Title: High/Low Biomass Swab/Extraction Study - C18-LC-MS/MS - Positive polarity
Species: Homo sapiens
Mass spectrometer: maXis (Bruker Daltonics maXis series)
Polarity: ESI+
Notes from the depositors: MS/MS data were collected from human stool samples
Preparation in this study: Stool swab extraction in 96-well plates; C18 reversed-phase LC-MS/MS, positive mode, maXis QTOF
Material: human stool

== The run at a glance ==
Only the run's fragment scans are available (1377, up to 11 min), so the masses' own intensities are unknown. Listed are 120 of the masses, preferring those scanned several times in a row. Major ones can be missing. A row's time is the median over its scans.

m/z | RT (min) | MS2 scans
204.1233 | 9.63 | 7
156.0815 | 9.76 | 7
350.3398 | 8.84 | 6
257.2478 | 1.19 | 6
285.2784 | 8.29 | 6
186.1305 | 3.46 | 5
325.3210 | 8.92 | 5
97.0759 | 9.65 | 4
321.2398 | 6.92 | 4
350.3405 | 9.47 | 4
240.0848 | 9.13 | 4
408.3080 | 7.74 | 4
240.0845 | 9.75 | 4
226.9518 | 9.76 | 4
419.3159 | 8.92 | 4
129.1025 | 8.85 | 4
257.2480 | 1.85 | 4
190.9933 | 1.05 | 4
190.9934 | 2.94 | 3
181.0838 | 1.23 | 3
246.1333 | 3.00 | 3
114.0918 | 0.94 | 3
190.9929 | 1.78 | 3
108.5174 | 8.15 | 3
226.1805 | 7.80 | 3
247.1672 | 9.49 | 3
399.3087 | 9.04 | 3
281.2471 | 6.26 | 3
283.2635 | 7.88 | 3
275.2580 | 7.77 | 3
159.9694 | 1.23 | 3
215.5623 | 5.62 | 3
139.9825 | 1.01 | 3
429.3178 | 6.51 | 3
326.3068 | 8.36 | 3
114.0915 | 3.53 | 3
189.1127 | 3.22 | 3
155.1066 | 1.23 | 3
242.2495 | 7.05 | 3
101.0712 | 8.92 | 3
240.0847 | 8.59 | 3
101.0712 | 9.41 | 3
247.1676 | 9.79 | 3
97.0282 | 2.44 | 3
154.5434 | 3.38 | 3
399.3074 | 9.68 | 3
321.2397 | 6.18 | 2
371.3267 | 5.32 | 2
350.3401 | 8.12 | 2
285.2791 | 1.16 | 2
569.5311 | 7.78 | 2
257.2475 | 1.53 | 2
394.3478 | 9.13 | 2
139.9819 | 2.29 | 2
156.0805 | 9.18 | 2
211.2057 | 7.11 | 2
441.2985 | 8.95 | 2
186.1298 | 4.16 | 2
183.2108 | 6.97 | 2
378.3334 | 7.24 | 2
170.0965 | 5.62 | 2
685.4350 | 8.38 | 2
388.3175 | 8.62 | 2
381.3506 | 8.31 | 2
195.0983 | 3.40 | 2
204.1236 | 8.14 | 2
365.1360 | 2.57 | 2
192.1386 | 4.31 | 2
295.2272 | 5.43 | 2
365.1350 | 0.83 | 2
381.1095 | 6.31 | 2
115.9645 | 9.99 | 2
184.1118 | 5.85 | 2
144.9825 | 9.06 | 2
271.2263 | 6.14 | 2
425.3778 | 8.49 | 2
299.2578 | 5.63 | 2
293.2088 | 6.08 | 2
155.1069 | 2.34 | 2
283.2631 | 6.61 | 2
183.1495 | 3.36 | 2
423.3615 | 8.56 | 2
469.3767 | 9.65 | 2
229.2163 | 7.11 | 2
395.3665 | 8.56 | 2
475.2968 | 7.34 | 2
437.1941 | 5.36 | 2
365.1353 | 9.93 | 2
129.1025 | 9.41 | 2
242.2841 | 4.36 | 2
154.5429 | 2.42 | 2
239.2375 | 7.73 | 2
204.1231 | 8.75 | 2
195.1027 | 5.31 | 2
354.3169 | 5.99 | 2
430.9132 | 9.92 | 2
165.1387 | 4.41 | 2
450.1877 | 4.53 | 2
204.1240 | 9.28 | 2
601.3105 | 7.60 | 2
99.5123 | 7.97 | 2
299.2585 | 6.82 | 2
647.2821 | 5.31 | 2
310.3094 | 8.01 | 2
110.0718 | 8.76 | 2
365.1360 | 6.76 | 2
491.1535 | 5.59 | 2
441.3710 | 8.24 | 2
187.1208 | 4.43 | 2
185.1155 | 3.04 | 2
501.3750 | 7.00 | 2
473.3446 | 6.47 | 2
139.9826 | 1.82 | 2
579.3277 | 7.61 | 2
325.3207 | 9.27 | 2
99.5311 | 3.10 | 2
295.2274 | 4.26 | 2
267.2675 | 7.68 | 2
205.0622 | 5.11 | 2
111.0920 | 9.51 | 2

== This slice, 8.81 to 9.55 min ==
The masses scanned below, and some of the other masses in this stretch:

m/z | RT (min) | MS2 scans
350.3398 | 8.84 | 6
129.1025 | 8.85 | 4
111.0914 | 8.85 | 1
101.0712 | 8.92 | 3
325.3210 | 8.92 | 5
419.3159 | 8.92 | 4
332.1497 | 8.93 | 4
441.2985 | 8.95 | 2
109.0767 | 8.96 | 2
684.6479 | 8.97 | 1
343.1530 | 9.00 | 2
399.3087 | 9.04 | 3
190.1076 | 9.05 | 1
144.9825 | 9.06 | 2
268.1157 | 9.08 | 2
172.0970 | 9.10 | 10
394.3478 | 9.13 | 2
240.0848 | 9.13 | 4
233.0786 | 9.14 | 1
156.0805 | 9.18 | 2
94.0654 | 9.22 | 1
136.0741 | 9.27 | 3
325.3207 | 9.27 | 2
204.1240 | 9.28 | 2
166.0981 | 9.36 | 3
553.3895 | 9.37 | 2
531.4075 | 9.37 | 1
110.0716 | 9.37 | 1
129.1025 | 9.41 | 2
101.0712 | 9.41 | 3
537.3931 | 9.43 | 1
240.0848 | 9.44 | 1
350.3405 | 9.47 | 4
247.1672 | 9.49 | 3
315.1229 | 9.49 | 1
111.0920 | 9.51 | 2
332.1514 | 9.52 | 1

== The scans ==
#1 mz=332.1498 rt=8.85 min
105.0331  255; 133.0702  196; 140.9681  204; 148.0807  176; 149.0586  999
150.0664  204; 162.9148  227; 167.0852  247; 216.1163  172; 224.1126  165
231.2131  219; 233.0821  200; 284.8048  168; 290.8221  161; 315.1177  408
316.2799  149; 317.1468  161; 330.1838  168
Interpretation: Ion formula probably C18H22NO5+.

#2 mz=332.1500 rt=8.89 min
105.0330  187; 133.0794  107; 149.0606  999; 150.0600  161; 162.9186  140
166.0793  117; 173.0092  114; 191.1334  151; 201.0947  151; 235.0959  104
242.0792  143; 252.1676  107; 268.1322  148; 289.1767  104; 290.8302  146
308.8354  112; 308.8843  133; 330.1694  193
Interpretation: Ion formula probably C18H22NO5+.

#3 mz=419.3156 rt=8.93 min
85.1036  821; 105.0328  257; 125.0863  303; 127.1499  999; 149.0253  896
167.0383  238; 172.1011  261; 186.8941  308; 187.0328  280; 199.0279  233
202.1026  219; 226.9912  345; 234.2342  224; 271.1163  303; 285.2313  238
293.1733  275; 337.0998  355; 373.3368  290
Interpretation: Ion formula probably C26H43O4+. Some main peaks are unassigned, so the spectrum may be mixed.

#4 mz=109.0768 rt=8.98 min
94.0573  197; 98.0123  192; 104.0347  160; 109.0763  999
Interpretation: Ion formula probably C6H9N2+. A better scan would help confirm this.

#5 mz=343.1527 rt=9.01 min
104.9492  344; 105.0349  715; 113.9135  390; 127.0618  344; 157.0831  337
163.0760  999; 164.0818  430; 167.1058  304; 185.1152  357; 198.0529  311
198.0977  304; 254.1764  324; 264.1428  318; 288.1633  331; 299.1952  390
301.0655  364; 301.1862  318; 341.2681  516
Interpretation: Composition C20H23O5+; not identified further. A better scan would help confirm this. Some main peaks are unassigned, so the spectrum may be mixed.

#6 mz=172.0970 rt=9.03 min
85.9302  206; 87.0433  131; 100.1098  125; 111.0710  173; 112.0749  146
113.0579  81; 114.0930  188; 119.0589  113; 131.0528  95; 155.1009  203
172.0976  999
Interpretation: Ion formula probably C8H14NO3+. A better scan would help confirm this.

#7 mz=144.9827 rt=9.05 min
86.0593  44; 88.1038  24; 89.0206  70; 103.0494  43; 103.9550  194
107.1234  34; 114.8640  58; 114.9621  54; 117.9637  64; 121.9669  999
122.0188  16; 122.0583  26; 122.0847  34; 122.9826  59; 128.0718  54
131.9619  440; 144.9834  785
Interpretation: Reads as inorganic or metal-containing ion. Estimated probability 0.80.

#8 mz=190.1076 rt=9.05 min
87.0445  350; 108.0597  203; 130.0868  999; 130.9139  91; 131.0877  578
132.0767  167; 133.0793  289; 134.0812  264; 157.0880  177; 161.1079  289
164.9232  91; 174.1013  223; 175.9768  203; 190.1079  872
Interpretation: Ion formula probably C8H16NO4+.

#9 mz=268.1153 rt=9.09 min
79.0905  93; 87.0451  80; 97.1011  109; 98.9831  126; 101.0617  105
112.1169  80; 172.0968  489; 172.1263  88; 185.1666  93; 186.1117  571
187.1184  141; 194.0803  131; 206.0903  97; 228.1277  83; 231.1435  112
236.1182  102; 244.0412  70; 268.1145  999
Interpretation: Likely formula C11H19NO5 ([M+Na]+, ion C11H19NNaO5+). Estimated probability 0.86. Class: Carboxylic acids and derivatives. A better scan would help confirm this.
Assigned peaks:
- 87.0451: C4H7O2+
- 97.1011: C7H13+
- 172.0968: C8H14NO3+ (loss of C3H5NaO2)
- 268.1145: C11H19NNaO5+ precursor
Structure candidates for C11H19NO5 [M+Na]+, most likely first:
- CCC(=O)OCCN(CCOC(C)=O)C(C)=O (in silico) 0.09
- 2-[formyl(2-propanoyloxyethyl)amino]ethyl propanoate, CCC(=O)OCCN(C=O)CCOC(=O)CC 0.08
- none of these 0.83

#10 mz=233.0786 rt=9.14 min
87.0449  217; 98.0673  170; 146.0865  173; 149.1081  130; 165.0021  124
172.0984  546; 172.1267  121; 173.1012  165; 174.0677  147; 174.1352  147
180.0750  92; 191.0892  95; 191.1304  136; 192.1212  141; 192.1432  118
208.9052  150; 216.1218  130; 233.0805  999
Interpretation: Low-mass fragments fit 87.0449 C4H7O2+.

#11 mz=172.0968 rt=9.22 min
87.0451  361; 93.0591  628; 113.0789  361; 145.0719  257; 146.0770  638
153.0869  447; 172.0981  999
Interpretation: Ion formula probably C8H14NO3+. A better scan would help confirm this.

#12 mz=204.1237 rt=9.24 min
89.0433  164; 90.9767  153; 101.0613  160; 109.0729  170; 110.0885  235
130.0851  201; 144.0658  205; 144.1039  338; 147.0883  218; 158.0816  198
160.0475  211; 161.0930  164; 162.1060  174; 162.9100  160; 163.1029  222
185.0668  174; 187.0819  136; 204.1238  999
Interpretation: Ion formula probably C9H18NO4+. A better scan would help confirm this.

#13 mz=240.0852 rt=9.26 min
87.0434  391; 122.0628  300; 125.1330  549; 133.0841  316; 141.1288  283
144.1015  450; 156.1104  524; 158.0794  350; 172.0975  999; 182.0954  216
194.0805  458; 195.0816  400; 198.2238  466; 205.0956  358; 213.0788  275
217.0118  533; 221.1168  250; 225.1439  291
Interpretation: Precursor loses CH2O2 to 194.0805. Low-mass fragments fit 87.0434 C4H7O2+.

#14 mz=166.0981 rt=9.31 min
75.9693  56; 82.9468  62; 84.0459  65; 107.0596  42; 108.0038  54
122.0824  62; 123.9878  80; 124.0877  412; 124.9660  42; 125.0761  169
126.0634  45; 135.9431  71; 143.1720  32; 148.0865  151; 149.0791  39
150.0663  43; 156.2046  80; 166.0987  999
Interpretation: Likely formula C8H11N3O ([M+H]+, ion C8H12N3O+). A better scan would help confirm this. Estimated probability 0.76.
Assigned peaks:
- 84.0459: C4H6NO+ (loss of C4H6N2)
- 107.0596: C6H7N2+ (loss of C2H5NO)
- 124.0877: C6H10N3+ (loss of C2H2O)
- 148.0865: C8H10N3+ (loss of H2O)
- 150.0663: C7H8N3O+ (loss of CH4)
- 166.0987: C8H12N3O+ precursor

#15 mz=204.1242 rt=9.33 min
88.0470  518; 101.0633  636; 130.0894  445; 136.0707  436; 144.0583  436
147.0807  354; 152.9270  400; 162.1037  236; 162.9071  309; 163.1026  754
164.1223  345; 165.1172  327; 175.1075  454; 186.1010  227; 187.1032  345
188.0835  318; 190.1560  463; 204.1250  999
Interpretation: Ion formula probably C9H18NO4+. A better scan would help confirm this. Some main peaks are unassigned, so the spectrum may be mixed.

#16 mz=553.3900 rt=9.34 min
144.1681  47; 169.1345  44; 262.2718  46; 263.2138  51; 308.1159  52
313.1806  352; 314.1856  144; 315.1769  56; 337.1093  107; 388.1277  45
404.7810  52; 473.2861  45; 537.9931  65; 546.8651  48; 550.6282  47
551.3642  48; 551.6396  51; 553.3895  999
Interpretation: Ion formula probably C30H58NaO5S+. This ion alone may not settle the call.

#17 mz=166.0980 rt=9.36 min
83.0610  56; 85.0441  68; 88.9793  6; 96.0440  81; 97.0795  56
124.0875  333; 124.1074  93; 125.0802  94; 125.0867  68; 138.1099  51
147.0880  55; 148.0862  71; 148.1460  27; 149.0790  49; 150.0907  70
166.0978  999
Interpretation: Ion formula probably C8H12N3O+. A better scan would help confirm this.

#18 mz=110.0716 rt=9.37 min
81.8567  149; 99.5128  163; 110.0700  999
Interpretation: Ion formula probably C5H8N3+. May be an in-source fragment.

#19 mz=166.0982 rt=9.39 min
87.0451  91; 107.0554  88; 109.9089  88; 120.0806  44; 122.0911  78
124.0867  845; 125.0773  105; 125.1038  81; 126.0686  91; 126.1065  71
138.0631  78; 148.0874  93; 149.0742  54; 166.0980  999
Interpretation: Likely formula C8H11N3O ([M+H]+, ion C8H12N3O+). A better scan would help confirm this. Estimated probability 0.77.
Assigned peaks:
- 124.0867: C6H10N3+ (loss of C2H2O)
- 148.0874: C8H10N3+ (loss of H2O)
- 166.0980: C8H12N3O+ precursor
Structure candidates for C8H11N3O [M+H]+, most likely first:
- N-(2,5-dimethylpyrimidin-4-yl)acetamide, CC(=O)Nc1nc(C)ncc1C (in silico) 0.07
- CC(=O)Nc1cnc(C)nc1C (in silico) 0.03
- CC(=O)Nc1nc(C)cnc1C (in silico) 0.03
- none of these 0.87

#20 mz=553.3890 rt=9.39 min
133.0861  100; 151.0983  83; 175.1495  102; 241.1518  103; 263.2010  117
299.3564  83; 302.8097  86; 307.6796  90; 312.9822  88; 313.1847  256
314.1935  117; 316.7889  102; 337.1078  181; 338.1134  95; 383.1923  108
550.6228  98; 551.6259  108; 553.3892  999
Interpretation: Ion formula probably C30H58NaO5S+. This ion alone may not settle the call.

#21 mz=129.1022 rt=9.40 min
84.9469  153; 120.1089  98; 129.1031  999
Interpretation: Ion formula probably C6H13N2O+. A better scan would help confirm this.

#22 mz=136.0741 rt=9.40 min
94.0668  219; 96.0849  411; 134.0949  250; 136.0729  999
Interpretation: Ion formula probably C6H11NNaO+. This ion alone may not settle the call.

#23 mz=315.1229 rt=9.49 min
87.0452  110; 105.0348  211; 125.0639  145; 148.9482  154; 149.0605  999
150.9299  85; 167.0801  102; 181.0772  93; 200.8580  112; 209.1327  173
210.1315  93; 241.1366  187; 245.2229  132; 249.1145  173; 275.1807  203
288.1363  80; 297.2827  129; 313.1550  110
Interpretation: [M+H]+ of C18H18O5, probably Diethylene glycol dibenzoate, O=C(OCCOCCOC(=O)c1ccccc1)c1ccccc1. Estimated probability 0.83.
Assigned peaks:
- 87.0452: C4H7O2+
- 105.0348: C7H5O+ benzoyl
- 149.0605: C9H9O2+ (*CCOC(=O)c1ccccc1)
- 209.1327: C16H17+
- 249.1145: C14H17O4+ (loss of C4H2O)
Structure candidates for C18H18O5 [M+H]+, most likely first:
- Diethylene glycol dibenzoate, O=C(OCCOCCOC(=O)c1ccccc1)c1ccccc1 0.83
- none of these 0.17

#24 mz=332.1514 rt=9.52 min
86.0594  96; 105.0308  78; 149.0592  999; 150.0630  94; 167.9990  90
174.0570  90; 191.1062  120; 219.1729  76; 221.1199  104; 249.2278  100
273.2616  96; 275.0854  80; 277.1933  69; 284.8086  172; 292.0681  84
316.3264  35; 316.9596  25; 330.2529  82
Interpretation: Ion formula probably C18H22NO5+. A better scan would help confirm this. Estimated probability 0.78.
Assigned peaks:
- 86.0594: C4H8NO+
- 149.0592: C9H9O2+
- 191.1062: C12H15O2+

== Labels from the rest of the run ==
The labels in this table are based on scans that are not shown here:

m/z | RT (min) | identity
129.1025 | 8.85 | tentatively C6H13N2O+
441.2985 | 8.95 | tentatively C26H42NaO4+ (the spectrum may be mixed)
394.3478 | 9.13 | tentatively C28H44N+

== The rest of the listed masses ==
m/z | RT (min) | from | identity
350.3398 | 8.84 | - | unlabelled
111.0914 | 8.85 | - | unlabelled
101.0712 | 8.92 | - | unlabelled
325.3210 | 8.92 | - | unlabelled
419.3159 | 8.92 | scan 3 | tentatively C26H43O4+ (the spectrum may be mixed)
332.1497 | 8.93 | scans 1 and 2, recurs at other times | tentatively C18H22NO5+ (perhaps background, or a peak's tail)
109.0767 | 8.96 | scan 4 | tentatively C6H9N2+
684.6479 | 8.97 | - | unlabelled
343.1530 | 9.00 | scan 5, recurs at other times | probably C20H23O5+ (the spectrum may be mixed) (perhaps background, or a peak's tail)
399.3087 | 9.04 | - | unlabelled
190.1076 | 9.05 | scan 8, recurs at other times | tentatively C8H16NO4+ (perhaps background, or a peak's tail)
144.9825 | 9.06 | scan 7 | probably an inorganic or metal-containing ion
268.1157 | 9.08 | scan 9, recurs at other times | probably C11H19NO5 [M+Na]+ (perhaps background, or a peak's tail)
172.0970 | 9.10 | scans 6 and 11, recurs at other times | tentatively C8H14NO3+ (perhaps background, or a peak's tail)
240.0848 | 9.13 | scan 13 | unlabelled
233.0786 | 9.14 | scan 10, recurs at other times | unlabelled (perhaps background, or a peak's tail)
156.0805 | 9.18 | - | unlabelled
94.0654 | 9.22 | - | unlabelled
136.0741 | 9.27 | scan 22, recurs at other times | tentatively C6H11NNaO+ (perhaps background, or a peak's tail)
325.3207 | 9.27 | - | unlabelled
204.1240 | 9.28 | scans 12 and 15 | tentatively C9H18NO4+
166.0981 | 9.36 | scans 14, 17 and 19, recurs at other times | probably C8H11N3O [M+H]+ (perhaps background, or a peak's tail)
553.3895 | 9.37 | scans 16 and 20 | tentatively C30H58NaO5S+
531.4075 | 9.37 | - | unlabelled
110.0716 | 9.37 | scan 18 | tentatively C5H8N3+
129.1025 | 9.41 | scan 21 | tentatively C6H13N2O+
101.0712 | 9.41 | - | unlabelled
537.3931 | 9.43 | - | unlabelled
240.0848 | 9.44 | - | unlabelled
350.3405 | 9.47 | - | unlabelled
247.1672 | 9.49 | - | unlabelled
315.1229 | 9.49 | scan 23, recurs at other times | likely Diethylene glycol dibenzoate, C18H18O5 [M+H]+, usually a lab contaminant (perhaps background, or a peak's tail)
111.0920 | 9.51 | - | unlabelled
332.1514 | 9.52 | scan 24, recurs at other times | tentatively C18H22NO5+ (perhaps background, or a peak's tail)